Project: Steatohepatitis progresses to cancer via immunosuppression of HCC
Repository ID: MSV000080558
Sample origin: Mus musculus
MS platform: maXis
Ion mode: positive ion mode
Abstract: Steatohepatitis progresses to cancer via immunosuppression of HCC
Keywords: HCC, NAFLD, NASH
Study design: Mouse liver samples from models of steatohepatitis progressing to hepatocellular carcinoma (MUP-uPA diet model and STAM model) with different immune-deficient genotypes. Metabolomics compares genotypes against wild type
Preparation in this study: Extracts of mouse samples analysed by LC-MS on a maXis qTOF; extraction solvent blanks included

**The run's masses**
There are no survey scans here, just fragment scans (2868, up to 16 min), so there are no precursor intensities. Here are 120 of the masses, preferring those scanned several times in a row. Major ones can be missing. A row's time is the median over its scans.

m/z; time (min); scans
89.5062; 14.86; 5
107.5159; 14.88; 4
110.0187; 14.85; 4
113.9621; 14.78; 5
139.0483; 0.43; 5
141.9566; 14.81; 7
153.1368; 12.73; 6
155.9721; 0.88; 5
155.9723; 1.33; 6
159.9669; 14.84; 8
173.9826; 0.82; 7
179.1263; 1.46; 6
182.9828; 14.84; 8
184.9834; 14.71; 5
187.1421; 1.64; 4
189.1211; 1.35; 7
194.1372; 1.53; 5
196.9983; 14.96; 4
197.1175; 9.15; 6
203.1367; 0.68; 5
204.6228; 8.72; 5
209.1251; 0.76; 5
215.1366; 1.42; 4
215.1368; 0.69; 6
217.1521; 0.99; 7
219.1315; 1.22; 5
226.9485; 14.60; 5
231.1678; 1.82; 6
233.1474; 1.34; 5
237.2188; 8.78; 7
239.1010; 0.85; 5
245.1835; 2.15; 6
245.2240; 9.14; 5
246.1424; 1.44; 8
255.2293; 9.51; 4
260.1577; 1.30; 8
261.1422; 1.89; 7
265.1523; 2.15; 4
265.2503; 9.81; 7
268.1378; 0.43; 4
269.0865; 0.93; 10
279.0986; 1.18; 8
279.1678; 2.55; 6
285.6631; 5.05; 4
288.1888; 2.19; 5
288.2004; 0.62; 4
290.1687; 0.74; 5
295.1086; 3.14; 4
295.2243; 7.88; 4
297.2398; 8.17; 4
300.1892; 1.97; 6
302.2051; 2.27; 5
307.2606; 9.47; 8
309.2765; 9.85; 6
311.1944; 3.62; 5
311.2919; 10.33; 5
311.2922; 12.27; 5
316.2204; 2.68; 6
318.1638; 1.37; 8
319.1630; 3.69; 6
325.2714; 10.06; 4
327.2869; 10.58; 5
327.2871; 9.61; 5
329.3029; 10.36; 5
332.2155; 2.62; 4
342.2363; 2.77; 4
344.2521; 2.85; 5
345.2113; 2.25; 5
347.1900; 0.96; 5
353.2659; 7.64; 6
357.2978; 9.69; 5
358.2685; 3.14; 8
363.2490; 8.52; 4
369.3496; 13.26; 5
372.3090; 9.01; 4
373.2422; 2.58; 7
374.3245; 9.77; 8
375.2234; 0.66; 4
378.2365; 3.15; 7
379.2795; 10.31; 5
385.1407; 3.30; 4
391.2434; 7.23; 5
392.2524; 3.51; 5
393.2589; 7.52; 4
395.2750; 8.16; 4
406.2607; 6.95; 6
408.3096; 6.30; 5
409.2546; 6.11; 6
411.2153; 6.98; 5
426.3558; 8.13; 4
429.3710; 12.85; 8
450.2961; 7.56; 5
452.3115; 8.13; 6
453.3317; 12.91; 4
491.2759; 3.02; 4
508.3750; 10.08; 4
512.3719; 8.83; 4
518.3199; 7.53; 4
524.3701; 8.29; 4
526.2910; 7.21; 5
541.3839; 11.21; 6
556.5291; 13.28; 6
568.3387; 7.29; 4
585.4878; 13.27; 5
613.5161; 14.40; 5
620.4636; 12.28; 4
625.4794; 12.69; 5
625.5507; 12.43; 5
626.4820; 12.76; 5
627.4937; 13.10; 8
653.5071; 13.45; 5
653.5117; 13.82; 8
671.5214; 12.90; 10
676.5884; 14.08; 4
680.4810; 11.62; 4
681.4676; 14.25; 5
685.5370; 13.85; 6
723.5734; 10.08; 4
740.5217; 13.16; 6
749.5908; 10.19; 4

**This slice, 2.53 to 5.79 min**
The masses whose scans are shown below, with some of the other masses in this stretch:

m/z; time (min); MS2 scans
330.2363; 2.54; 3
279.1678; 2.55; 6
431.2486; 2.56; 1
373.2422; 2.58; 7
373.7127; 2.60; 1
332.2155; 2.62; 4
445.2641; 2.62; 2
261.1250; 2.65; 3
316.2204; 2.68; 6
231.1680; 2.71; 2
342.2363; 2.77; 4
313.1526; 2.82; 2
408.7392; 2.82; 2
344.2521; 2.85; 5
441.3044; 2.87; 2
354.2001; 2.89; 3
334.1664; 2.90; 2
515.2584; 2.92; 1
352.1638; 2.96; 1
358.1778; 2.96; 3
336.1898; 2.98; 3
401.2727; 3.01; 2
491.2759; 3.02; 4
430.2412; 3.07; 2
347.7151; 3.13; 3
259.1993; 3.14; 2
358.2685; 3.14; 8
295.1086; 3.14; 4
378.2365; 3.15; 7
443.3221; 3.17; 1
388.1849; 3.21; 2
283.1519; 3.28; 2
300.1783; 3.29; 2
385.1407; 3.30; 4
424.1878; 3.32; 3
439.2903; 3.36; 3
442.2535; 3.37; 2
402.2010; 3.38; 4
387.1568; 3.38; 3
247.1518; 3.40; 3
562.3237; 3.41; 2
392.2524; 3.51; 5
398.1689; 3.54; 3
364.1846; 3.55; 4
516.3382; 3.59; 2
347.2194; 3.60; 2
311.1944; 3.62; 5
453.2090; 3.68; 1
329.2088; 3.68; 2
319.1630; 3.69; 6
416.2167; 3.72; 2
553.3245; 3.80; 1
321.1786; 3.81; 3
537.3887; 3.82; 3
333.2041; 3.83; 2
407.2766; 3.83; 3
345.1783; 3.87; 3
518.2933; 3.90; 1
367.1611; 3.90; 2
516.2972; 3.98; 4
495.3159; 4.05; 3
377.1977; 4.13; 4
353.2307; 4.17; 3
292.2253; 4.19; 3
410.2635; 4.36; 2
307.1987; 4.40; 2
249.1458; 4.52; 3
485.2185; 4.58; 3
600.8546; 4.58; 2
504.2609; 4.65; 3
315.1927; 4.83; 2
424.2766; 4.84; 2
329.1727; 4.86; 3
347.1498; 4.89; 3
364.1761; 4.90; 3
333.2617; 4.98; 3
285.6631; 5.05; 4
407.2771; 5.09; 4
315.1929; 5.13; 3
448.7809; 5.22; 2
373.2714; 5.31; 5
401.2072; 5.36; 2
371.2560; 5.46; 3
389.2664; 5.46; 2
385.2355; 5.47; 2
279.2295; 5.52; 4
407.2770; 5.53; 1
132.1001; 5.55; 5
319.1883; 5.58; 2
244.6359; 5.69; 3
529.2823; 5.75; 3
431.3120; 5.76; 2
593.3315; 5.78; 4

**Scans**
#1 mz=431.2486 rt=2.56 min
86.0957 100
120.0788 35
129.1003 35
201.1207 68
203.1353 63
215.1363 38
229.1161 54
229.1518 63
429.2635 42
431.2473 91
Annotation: C19H35N4O7+; most likely C19H34N4O7 as [M+H]+. No structure assigned. (p = 0.94).
Assigned peaks:
- 86.0957 C5H12N+
- 120.0788 C8H10N+
- 129.1003 C6H13N2O+
- 201.1207 C9H17N2O3+
- 203.1353 C9H19N2O3+
- 215.1363 C10H19N2O3+
- 229.1161 C10H17N2O4+
- 229.1518 C11H21N2O3+
- 431.2473 C19H35N4O7+ precursor

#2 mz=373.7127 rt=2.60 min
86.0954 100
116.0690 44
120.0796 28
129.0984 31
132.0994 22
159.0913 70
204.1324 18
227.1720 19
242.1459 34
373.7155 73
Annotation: Low-mass fragments fit 116.0690 C5H10NO2+, 86.0954 C5H12N+.

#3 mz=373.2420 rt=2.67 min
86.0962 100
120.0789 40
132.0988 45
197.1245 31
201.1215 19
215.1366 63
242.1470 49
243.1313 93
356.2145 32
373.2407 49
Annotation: C17H33N4O5+; most likely C17H32N4O5 as [M+H]+. No structure assigned. (p = 0.97).
Assigned peaks:
- 86.0962 C5H12N+
- 120.0789 C8H10N+
- 201.1215 C9H17N2O3+
- 215.1366 C10H19N2O3+
- 242.1470 C11H20N3O3+
- 243.1313 C11H19N2O4+
- 356.2145 C17H30N3O5+ loss of NH3
- 373.2407 C17H33N4O5+ precursor

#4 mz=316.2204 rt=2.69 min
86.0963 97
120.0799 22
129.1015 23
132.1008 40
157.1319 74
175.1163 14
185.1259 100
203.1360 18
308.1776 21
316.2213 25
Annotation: C15H30N3O4+; most likely C15H29N3O4 as [M+H]+. No structure assigned. (p = 0.95).
Assigned peaks:
- 86.0963 C5H12N+
- 120.0799 C8H10N+
- 129.1015 C6H13N2O+
- 132.1008 C6H14NO2+
- 157.1319 C8H17N2O+
- 185.1259 C9H17N2O2+
- 203.1360 C9H19N2O3+
- 316.2213 C15H30N3O4+ precursor

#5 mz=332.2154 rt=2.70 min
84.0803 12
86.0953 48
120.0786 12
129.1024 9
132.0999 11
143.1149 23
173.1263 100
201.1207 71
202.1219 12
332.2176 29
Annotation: C15H30N3O5+; most likely C15H29N3O5 as [M+H]+. No structure assigned. (p = 0.96). Class: Carboxylic acids and derivatives.
Assigned peaks:
- 84.0803 C5H10N+
- 86.0953 C5H12N+
- 120.0786 C8H10N+
- 129.1024 C6H13N2O+
- 132.0999 C6H14NO2+
- 143.1149 C7H15N2O+
- 173.1263 C8H17N2O2+
- 201.1207 C9H17N2O3+
- 332.2176 C15H30N3O5+ precursor
Structure candidates for C15H29N3O5 [M+H]+, most likely first:
- 23% Ser-Leu-Leu, CC(C)CC(NC(=O)C(CC(C)C)NC(=O)C(N)CO)C(=O)O
- 9% Ser-Leu-Ile, CCC(C)C(NC(=O)C(CC(C)C)NC(=O)C(N)CO)C(=O)O
- 7% Ser-Ile-Leu, CCC(C)C(NC(=O)C(N)CO)C(=O)NC(CC(C)C)C(=O)O
- 5% Ser-Ile-Ile, CCC(C)C(NC(=O)C(NC(=O)C(N)CO)C(C)CC)C(=O)O
- 56% something else

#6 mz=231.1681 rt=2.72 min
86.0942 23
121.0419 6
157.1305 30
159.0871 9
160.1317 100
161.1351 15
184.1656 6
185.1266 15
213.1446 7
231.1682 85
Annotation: C11H23N2O3+; most likely C11H22N2O3 as [M+H]+. No structure assigned. (p = 0.95).
Assigned peaks:
- 86.0942 C5H12N+
- 157.1305 C8H17N2O+ loss of C3H6O2
- 160.1317 C8H18NO2+ loss of C3H5NO
- 185.1266 C9H17N2O2+ loss of C2H6O
- 231.1682 C11H23N2O3+ precursor

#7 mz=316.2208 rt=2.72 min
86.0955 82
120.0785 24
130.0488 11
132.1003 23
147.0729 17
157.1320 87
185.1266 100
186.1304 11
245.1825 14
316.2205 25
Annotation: C15H30N3O4+; most likely C15H29N3O4 as [M+H]+. No structure assigned. (p = 0.96).
Assigned peaks:
- 86.0955 C5H12N+
- 120.0785 C8H10N+
- 130.0488 C5H8NO3+
- 132.1003 C6H14NO2+
- 157.1320 C8H17N2O+
- 185.1266 C9H17N2O2+
- 245.1825 C12H25N2O3+ loss of C3H5NO
- 316.2205 C15H30N3O4+ precursor

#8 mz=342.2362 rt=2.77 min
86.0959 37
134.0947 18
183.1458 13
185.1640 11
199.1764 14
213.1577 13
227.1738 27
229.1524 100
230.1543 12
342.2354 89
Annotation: [M+H]+ of C17H31N3O4: diprotin A, CCC(C)C(N)C(=O)N1CCCC1C(=O)NC(C(=O)O)C(C)CC, or an isomer much like it. (p = 0.90). Class: Carboxylic acids and derivatives.
Assigned peaks:
- 86.0959 C5H12N+
- 134.0947 C9H12N+
- 183.1458 C10H19N2O+
- 185.1640 C10H21N2O+
- 213.1577 C11H21N2O2+
- 227.1738 C12H23N2O2+
- 229.1524 C11H21N2O3+
- 342.2354 C17H32N3O4+ precursor
Structure candidates for C17H31N3O4 [M+H]+, most likely first:
- 31% diprotin A, CCC(C)C(N)C(=O)N1CCCC1C(=O)NC(C(=O)O)C(C)CC
- 6% Leu-Pro-Ile, CCC(C)C(NC(=O)C1CCCN1C(=O)C(N)CC(C)C)C(=O)O
- 4% Ile-Pro-Leu, CCC(C)C(N)C(=O)N1CCCC1C(=O)NC(CC(C)C)C(=O)O
- 3% Leu-Pro-Leu, CC(C)CC(N)C(=O)N1CCCC1C(=O)NC(CC(C)C)C(=O)O
- 56% something else

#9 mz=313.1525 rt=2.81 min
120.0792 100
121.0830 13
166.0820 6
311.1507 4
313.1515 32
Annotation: [M+H]+ of C18H20N2O3: Phe-Phe, NC(Cc1ccccc1)C(=O)NC(Cc1ccccc1)C(=O)O, or an isomer much like it. (p = 0.92).
Assigned peaks:
- 120.0792 C8H10N+
- 313.1515 C18H21N2O3+ precursor

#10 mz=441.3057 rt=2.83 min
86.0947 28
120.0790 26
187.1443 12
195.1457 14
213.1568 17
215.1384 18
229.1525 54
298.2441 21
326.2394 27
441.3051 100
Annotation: C22H41N4O5+; most likely C22H40N4O5 as [M+H]+. No structure assigned. (p = 0.90).
Assigned peaks:
- 86.0947 C5H12N+
- 120.0790 C8H10N+
- 195.1457 C11H19N2O+
- 213.1568 C11H21N2O2+
- 215.1384 C10H19N2O3+
- 229.1525 C11H21N2O3+
- 298.2441 C16H32N3O2+
- 326.2394 C17H32N3O3+
- 441.3051 C22H41N4O5+ precursor

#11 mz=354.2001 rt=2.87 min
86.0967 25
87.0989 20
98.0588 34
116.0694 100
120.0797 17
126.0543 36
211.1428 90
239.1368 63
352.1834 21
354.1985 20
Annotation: C17H28N3O5+; most likely C17H27N3O5 as [M+H]+. No structure assigned. (p = 0.93). Class: Carboxylic acids and derivatives.
Assigned peaks:
- 86.0967 C5H12N+
- 98.0588 C5H8NO+
- 116.0694 C5H10NO2+
- 120.0797 C8H10N+
- 126.0543 C6H8NO2+
- 211.1428 C11H19N2O2+
- 239.1368 C12H19N2O3+
- 354.1985 C17H28N3O5+ precursor
Structure candidates for C17H27N3O5 [M+H]+, most likely first:
- 12% CCC(C)C(NC(=O)C1CCCN1C=O)C(=O)N1CCCC1C(=O)O (in silico)
- 6% CC(C)CC(NC(=O)C1CCCN1C=O)C(=O)N1CCCC1C(=O)O (in silico)
- 82% something else

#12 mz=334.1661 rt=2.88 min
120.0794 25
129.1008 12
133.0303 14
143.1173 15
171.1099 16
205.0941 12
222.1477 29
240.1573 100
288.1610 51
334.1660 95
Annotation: C15H28NO5S+; most likely C15H27NO5S as [M+H]+. No structure assigned. (p = 0.91).
Assigned peaks:
- 120.0794 C8H10N+
- 133.0303 C5H9O2S+
- 222.1477 C13H20NO2+
- 240.1573 C13H22NO3+ loss of C2H6O2S
- 288.1610 C14H26NO3S+ loss of CH2O2
- 334.1660 C15H28NO5S+ precursor
Structure candidates for C15H27NO5S [M+H]+, most likely first:
- 16% CSCCC(NC(=O)CCCCCCCCC(=O)O)C(=O)O (in silico)
- 84% something else

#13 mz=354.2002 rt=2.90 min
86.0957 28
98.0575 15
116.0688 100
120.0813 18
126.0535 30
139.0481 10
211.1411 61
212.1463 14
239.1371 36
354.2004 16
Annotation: C17H28N3O5+; most likely C17H27N3O5 as [M+H]+. No structure assigned. (p = 0.93).
Assigned peaks:
- 86.0957 C5H12N+
- 98.0575 C5H8NO+
- 116.0688 C5H10NO2+
- 126.0535 C6H8NO2+
- 139.0481 C6H7N2O2+
- 211.1411 C11H19N2O2+
- 239.1371 C12H19N2O3+
- 354.2004 C17H28N3O5+ precursor
Structure candidates for C17H27N3O5 [M+H]+, most likely first:
- 12% CCC(C)C(NC(=O)C1CCCN1C=O)C(=O)N1CCCC1C(=O)O (in silico)
- 6% CC(C)CC(NC(=O)C1CCCN1C=O)C(=O)N1CCCC1C(=O)O (in silico)
- 82% something else

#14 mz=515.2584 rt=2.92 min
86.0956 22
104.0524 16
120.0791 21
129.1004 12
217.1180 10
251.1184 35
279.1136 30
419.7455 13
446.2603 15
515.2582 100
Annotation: Tentative composition C25H35N6O6+. Another ion of the same compound would help confirm this. (p = 0.64).
Assigned peaks:
- 86.0956 C5H12N+
- 120.0791 C8H10N+
- 129.1004 C6H13N2O+
- 515.2582 C25H35N6O6+ precursor

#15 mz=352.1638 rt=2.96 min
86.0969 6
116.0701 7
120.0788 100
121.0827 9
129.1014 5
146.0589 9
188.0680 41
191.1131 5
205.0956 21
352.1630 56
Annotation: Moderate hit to H-phe-trp-oh, NC(Cc1ccccc1)C(=O)NC(Cc1c[nH]c2ccccc12)C(=O)O; C20H21N3O3 as [M+H]+. The formula is firmer than the structure.
Assigned peaks:
- 86.0969 C5H12N+
- 116.0701 C5H10NO2+
- 120.0788 C8H10N+
- 129.1014 C6H13N2O+
- 146.0589 C9H8NO+
- 188.0680 C11H10NO2+
- 205.0956 C11H13N2O2+
- 352.1630 C20H22N3O3+ precursor

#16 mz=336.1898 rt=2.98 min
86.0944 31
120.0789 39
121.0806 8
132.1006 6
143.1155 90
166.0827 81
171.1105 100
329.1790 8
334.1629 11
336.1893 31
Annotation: C17H26N3O4+; most likely C17H25N3O4 as [M+H]+. No structure assigned. (p = 0.95).
Assigned peaks:
- 86.0944 C5H12N+
- 120.0789 C8H10N+
- 132.1006 C6H14NO2+
- 143.1155 C7H15N2O+
- 171.1105 C8H15N2O2+
- 336.1893 C17H26N3O4+ precursor
Structure candidates for C17H25N3O4 [M+H]+, most likely first:
- 20% Gly-Leu-Phe, CC(C)CC(NC(=O)CN)C(=O)NC(Cc1ccccc1)C(=O)O
- 5% Leu-Gly-Phe, CC(C)CC(N)C(=O)NCC(=O)NC(Cc1ccccc1)C(=O)O
- 4% Val-Ala-Phe, CC(NC(=O)C(N)C(C)C)C(=O)NC(Cc1ccccc1)C(=O)O
- 71% something else

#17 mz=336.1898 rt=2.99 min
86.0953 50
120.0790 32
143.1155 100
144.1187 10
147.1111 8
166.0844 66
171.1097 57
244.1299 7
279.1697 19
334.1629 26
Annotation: C17H26N3O4+; most likely C17H25N3O4 as [M+H]+. No structure assigned. (p = 0.96).
Assigned peaks:
- 86.0953 C5H12N+
- 120.0790 C8H10N+
- 143.1155 C7H15N2O+
- 147.1111 C6H15N2O2+
- 166.0844 C9H12NO2+
- 171.1097 C8H15N2O2+
- 244.1299 C15H18NO2+ loss of C2H8N2O2
- 279.1697 C15H23N2O3+ loss of C2H3NO
Structure candidates for C17H25N3O4 [M+H]+, most likely first:
- 30% Gly-Leu-Phe, CC(C)CC(NC(=O)CN)C(=O)NC(Cc1ccccc1)C(=O)O
- 7% Gly-Ile-Phe, CCC(C)C(NC(=O)CN)C(=O)NC(Cc1ccccc1)C(=O)O
- 63% something else

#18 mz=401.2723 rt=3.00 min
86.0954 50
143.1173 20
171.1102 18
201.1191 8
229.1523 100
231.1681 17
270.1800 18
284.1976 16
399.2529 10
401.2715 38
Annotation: C19H37N4O5+; most likely C19H36N4O5 as [M+H]+. No structure assigned. (p = 0.93).
Assigned peaks:
- 86.0954 C5H12N+
- 143.1173 C7H15N2O+
- 171.1102 C8H15N2O2+
- 229.1523 C11H21N2O3+
- 231.1681 C11H23N2O3+
- 401.2715 C19H37N4O5+ precursor

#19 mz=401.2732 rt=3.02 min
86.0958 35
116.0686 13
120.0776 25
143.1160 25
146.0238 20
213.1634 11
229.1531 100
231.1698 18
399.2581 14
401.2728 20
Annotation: C19H37N4O5+; most likely C19H36N4O5 as [M+H]+. No structure assigned. (p = 0.93).
Assigned peaks:
- 86.0958 C5H12N+
- 116.0686 C5H10NO2+
- 143.1160 C7H15N2O+
- 213.1634 C16H21+
- 229.1531 C11H21N2O3+
- 401.2728 C19H37N4O5+ precursor

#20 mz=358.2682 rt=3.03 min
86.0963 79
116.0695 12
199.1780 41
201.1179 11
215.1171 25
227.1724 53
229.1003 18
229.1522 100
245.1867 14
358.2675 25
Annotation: C18H36N3O4+; most likely C18H35N3O4 as [M+H]+. No structure assigned. (p = 0.93).
Assigned peaks:
- 86.0963 C5H12N+
- 116.0695 C5H10NO2+
- 199.1780 C11H23N2O+
- 227.1724 C12H23N2O2+
- 229.1522 C11H21N2O3+
- 245.1867 C17H25O+
- 358.2675 C18H36N3O4+ precursor

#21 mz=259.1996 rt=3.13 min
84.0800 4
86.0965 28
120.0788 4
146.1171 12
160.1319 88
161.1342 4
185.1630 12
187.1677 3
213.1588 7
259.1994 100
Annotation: C13H27N2O3+; most likely C13H26N2O3 as [M+H]+. No structure assigned. (p = 0.96).
Assigned peaks:
- 84.0800 C5H10N+
- 86.0965 C5H12N+
- 120.0788 C8H10N+
- 146.1171 C7H16NO2+
- 160.1319 C8H18NO2+ loss of C5H9NO
- 185.1630 C10H21N2O+ loss of C3H6O2
- 213.1588 C11H21N2O2+ loss of C2H6O
- 259.1994 C13H27N2O3+ precursor

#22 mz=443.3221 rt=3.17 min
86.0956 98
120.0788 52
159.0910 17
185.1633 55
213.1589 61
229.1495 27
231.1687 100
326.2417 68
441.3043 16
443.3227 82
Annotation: C22H43N4O5+; most likely C22H42N4O5 as [M+H]+. No structure assigned. (p = 0.95).
Assigned peaks:
- 86.0956 C5H12N+
- 120.0788 C8H10N+
- 159.0910 C10H11N2+
- 185.1633 C10H21N2O+
- 213.1589 C11H21N2O2+
- 231.1687 C11H23N2O3+
- 326.2417 C17H32N3O3+
- 443.3227 C22H43N4O5+ precursor

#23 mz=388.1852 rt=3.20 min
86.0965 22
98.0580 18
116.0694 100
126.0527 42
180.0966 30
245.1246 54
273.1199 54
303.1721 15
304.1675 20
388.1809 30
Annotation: C20H26N3O5+; most likely C20H25N3O5 as [M+H]+. No structure assigned. (p = 0.95).
Assigned peaks:
- 86.0965 C5H12N+
- 98.0580 C5H8NO+
- 116.0694 C5H10NO2+
- 126.0527 C6H8NO2+
- 180.0966 C5H14N3O4+
- 245.1246 C14H17N2O2+
- 273.1199 C15H17N2O3+
- 388.1809 C20H26N3O5+ precursor
Structure candidates for C20H25N3O5 [M+H]+, most likely first:
- 20% O=CN1CCCC1C(=O)NC(Cc1ccccc1)C(=O)N1CCCC1C(=O)O (in silico)
- 80% something else

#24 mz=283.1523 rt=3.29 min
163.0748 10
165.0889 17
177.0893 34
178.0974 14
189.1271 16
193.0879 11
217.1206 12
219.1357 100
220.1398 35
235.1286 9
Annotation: C15H23O5+; most likely C15H22O5 as [M+H]+. No structure assigned. (p = 0.93).
Assigned peaks:
- 163.0748 C10H11O2+
- 165.0889 C10H13O2+
- 177.0893 C11H13O2+
- 189.1271 C13H17O+ loss of C2H6O4
- 217.1206 C14H17O2+
- 219.1357 C14H19O2+ loss of CH2O2 + H2O
- 235.1286 C14H19O3+ loss of CH4O2

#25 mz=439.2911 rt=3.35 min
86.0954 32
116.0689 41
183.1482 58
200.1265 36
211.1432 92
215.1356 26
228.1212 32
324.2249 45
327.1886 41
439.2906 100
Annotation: C22H39N4O5+; most likely C22H38N4O5 as [M+H]+. No structure assigned. (p = 0.96). Class: Polypeptides.
Assigned peaks:
- 86.0954 C5H12N+
- 116.0689 C5H10NO2+
- 183.1482 C10H19N2O+
- 200.1265 C10H18NO3+
- 211.1432 C11H19N2O2+
- 215.1356 C10H19N2O3+
- 228.1212 C11H18NO4+
- 324.2249 C17H30N3O3+
- 327.1886 C16H27N2O5+
- 439.2906 C22H39N4O5+ precursor
Structure candidates for C22H38N4O5 [M+H]+, most likely first:
- 5% CCC(C)C(N)C(=O)N1CCCC1C(=O)NC(CC(C)C)C(=O)N1CCCC1C(=O)O (in silico)
- 4% CC(C)CC(N)C(=O)N1CCCC1C(=O)NC(CC(C)C)C(=O)N1CCCC1C(=O)O (in silico)
- 3% CCC(C)C(NC(=O)C1CCCN1C(=O)C(N)CC(C)C)C(=O)N1CCCC1C(=O)O (in silico)
- 88% something else

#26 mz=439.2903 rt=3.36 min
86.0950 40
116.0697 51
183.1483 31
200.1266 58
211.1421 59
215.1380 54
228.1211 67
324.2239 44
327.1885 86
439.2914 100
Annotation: C22H39N4O5+; most likely C22H38N4O5 as [M+H]+. No structure assigned. (p = 0.94).
Assigned peaks:
- 86.0950 C5H12N+
- 116.0697 C5H10NO2+
- 183.1483 C10H19N2O+
- 200.1266 C10H18NO3+
- 211.1421 C11H19N2O2+
- 215.1380 C10H19N2O3+
- 228.1211 C11H18NO4+
- 324.2239 C17H30N3O3+
- 327.1885 C16H27N2O5+
- 439.2914 C22H39N4O5+ precursor

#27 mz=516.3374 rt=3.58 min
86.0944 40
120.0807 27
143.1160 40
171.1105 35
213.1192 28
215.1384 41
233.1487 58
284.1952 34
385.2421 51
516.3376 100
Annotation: C24H46N5O7+; most likely C24H45N5O7 as [M+H]+. No structure assigned. (p = 0.90).
Assigned peaks:
- 86.0944 C5H12N+
- 120.0807 C8H10N+
- 143.1160 C7H15N2O+
- 171.1105 C8H15N2O2+
- 215.1384 C10H19N2O3+
- 233.1487 C10H21N2O4+
- 284.1952 C14H26N3O3+
- 516.3376 C24H46N5O7+ precursor

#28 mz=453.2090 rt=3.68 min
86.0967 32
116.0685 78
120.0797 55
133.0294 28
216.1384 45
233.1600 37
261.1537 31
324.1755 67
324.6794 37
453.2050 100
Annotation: Low-mass fragments fit 120.0797 C8H10N+, 116.0685 C5H10NO2+, 86.0967 C5H12N+.

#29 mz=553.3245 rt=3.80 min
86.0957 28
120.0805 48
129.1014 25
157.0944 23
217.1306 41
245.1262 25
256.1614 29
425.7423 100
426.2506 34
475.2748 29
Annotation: Precursor loses C6H6 to 475.2748. Low-mass fragments fit 120.0805 C8H10N+, 86.0957 C5H12N+.

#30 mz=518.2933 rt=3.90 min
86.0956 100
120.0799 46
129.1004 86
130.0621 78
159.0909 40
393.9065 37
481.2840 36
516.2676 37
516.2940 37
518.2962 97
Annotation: Low-mass fragments fit 120.0799 C8H10N+, 86.0956 C5H12N+.

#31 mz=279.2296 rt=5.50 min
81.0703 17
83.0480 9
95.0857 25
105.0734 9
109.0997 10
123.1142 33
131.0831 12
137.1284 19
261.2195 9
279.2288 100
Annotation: The ion is C18H31O2+.

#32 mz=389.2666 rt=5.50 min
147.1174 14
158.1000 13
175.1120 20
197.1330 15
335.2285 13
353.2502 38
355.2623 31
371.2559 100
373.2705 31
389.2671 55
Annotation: The ion is C24H37O4+.

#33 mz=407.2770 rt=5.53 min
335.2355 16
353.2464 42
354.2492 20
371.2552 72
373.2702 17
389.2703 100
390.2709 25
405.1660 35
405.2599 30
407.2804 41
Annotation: The ion is C24H39O5+.

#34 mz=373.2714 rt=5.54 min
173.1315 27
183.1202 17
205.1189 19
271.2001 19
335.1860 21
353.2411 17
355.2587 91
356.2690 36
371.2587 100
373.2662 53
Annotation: Tentative composition C24H37O3+.

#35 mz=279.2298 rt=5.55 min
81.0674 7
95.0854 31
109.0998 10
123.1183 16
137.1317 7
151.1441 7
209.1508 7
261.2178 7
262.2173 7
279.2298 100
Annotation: The ion is C18H31O2+.

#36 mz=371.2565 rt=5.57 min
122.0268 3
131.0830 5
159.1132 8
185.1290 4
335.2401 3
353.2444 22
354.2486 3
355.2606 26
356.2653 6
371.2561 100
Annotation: C24H35O3+; most likely C24H38O5 as [M+H-2H2O]+. No structure assigned.

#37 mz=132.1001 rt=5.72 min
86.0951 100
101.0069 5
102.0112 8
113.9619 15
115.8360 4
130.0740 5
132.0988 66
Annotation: Precursor loses CH2O2 to 86.0951. Low-mass fragments fit 86.0951 C5H12N+. Candidate ion formulas, none certain: C6H14NO2+, score 0.19.

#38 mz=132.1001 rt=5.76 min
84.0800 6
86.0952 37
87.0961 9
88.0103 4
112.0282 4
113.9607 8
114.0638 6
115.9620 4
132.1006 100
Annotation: C6H14NO2+; most likely C6H13NO2 as [M+H]+. No structure assigned. This scan alone may not settle the call. (p = 0.88).
Assigned peaks:
- 84.0800 C5H10N+ loss of CH4O2
- 86.0952 C5H12N+ loss of CH2O2
- 132.1006 C6H14NO2+ precursor
Structure candidates for C6H13NO2 [M+H]+, most likely first:
- 17% Leucine, CC(C)CC(N)C(=O)O
- 3% Isoleucine, CCC(C)C(N)C(=O)O
- 80% something else

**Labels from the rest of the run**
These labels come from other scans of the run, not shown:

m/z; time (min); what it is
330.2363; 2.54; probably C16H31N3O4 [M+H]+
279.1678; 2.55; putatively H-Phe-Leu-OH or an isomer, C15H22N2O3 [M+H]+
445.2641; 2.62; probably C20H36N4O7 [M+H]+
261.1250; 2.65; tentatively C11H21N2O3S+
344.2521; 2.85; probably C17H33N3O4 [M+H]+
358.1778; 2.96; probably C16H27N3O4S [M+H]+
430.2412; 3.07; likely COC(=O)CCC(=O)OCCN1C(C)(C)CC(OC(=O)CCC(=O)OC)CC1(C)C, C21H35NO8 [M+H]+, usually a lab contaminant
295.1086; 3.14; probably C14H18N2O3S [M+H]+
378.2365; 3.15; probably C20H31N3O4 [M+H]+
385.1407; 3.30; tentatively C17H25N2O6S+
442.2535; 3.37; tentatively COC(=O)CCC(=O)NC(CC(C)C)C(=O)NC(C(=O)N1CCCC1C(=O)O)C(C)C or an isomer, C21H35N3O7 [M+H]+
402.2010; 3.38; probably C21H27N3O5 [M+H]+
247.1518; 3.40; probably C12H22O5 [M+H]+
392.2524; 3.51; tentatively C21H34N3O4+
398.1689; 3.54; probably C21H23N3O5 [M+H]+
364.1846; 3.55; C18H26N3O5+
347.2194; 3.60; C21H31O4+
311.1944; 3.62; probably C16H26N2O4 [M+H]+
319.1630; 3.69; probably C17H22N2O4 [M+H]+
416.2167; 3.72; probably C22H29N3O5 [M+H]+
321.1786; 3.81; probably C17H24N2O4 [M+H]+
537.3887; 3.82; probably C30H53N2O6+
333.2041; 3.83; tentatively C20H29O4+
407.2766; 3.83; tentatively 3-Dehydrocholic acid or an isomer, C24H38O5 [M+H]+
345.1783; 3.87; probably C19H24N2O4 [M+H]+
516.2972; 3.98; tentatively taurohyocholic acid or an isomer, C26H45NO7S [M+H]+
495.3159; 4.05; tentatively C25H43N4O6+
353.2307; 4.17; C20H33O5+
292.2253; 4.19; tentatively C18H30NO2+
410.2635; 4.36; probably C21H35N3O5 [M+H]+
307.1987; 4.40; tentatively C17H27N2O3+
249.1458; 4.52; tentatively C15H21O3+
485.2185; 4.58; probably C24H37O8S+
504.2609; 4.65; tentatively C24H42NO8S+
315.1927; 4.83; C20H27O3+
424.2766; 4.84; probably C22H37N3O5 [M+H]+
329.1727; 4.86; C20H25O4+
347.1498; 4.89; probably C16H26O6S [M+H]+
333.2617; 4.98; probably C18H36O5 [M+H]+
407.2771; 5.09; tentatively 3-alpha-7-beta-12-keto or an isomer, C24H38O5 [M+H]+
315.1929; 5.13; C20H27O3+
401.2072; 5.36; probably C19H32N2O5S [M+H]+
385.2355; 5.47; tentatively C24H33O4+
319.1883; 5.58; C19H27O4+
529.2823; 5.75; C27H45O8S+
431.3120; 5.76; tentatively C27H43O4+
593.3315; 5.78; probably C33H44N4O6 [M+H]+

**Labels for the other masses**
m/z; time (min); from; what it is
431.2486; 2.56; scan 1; probably C19H34N4O7 [M+H]+
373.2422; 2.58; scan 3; probably C17H32N4O5 [M+H]+
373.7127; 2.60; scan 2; no label
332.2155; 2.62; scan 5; probably C15H29N3O5 [M+H]+
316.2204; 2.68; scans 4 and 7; probably C15H29N3O4 [M+H]+
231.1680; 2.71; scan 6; probably C11H22N2O3 [M+H]+
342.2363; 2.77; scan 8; diprotin A or an isomer, C17H31N3O4 [M+H]+
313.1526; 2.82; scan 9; Phe-Phe or an isomer, C18H20N2O3 [M+H]+
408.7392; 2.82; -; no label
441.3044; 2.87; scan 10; probably C22H40N4O5 [M+H]+
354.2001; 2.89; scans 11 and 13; probably C17H27N3O5 [M+H]+
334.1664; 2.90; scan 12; probably C15H27NO5S [M+H]+
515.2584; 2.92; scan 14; tentatively C25H35N6O6+
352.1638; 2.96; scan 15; tentatively H-phe-trp-oh or an isomer, C20H21N3O3 [M+H]+
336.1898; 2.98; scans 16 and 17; probably C17H25N3O4 [M+H]+
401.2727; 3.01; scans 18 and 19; probably C19H36N4O5 [M+H]+
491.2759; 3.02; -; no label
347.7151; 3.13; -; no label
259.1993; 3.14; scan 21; probably C13H26N2O3 [M+H]+
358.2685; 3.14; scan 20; probably C18H35N3O4 [M+H]+
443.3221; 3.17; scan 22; probably C22H42N4O5 [M+H]+
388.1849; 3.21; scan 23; probably C20H25N3O5 [M+H]+
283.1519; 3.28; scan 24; probably C15H22O5 [M+H]+
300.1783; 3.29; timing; probably [M+NH4]+ of the molecule that gives 283.1519 (C15H22O5)
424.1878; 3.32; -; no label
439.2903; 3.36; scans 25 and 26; probably C22H38N4O5 [M+H]+
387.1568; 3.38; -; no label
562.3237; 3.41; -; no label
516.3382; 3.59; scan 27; probably C24H45N5O7 [M+H]+
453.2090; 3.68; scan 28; no label
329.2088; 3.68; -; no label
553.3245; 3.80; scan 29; no label
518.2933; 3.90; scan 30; no label
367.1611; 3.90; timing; probably [M+Na]+ of the molecule that gives 345.1783 (C19H24N2O4)
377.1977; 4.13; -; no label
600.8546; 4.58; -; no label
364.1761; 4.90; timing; probably [M+NH4]+ of the molecule that gives 347.1498 (C16H26O6S)
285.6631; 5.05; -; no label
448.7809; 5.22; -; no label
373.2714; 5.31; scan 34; tentatively C24H37O3+
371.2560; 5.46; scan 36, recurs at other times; probably C24H38O5 [M+H-2H2O]+ (perhaps background, or a peak's tail)
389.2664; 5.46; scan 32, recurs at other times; probably C24H37O4+ (perhaps background, or a peak's tail)
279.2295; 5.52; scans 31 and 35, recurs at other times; probably C18H31O2+ (perhaps background, or a peak's tail)
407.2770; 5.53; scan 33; probably C24H39O5+
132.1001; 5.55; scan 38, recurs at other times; probably C6H13NO2 [M+H]+ (perhaps background, or a peak's tail)
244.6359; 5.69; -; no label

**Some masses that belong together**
- At 3.28 min, 2 masses probably come from one molecule, C15H22O5: 283.1519 [M+H]+ and 300.1783 [M+NH4]+.
- At 3.87 min, 2 masses probably come from one molecule, C19H24N2O4: 345.1783 [M+H]+ and 367.1611 [M+Na]+.
- At 4.89 min, 2 masses probably come from one molecule, C16H26O6S: 347.1498 [M+H]+ and 364.1761 [M+NH4]+.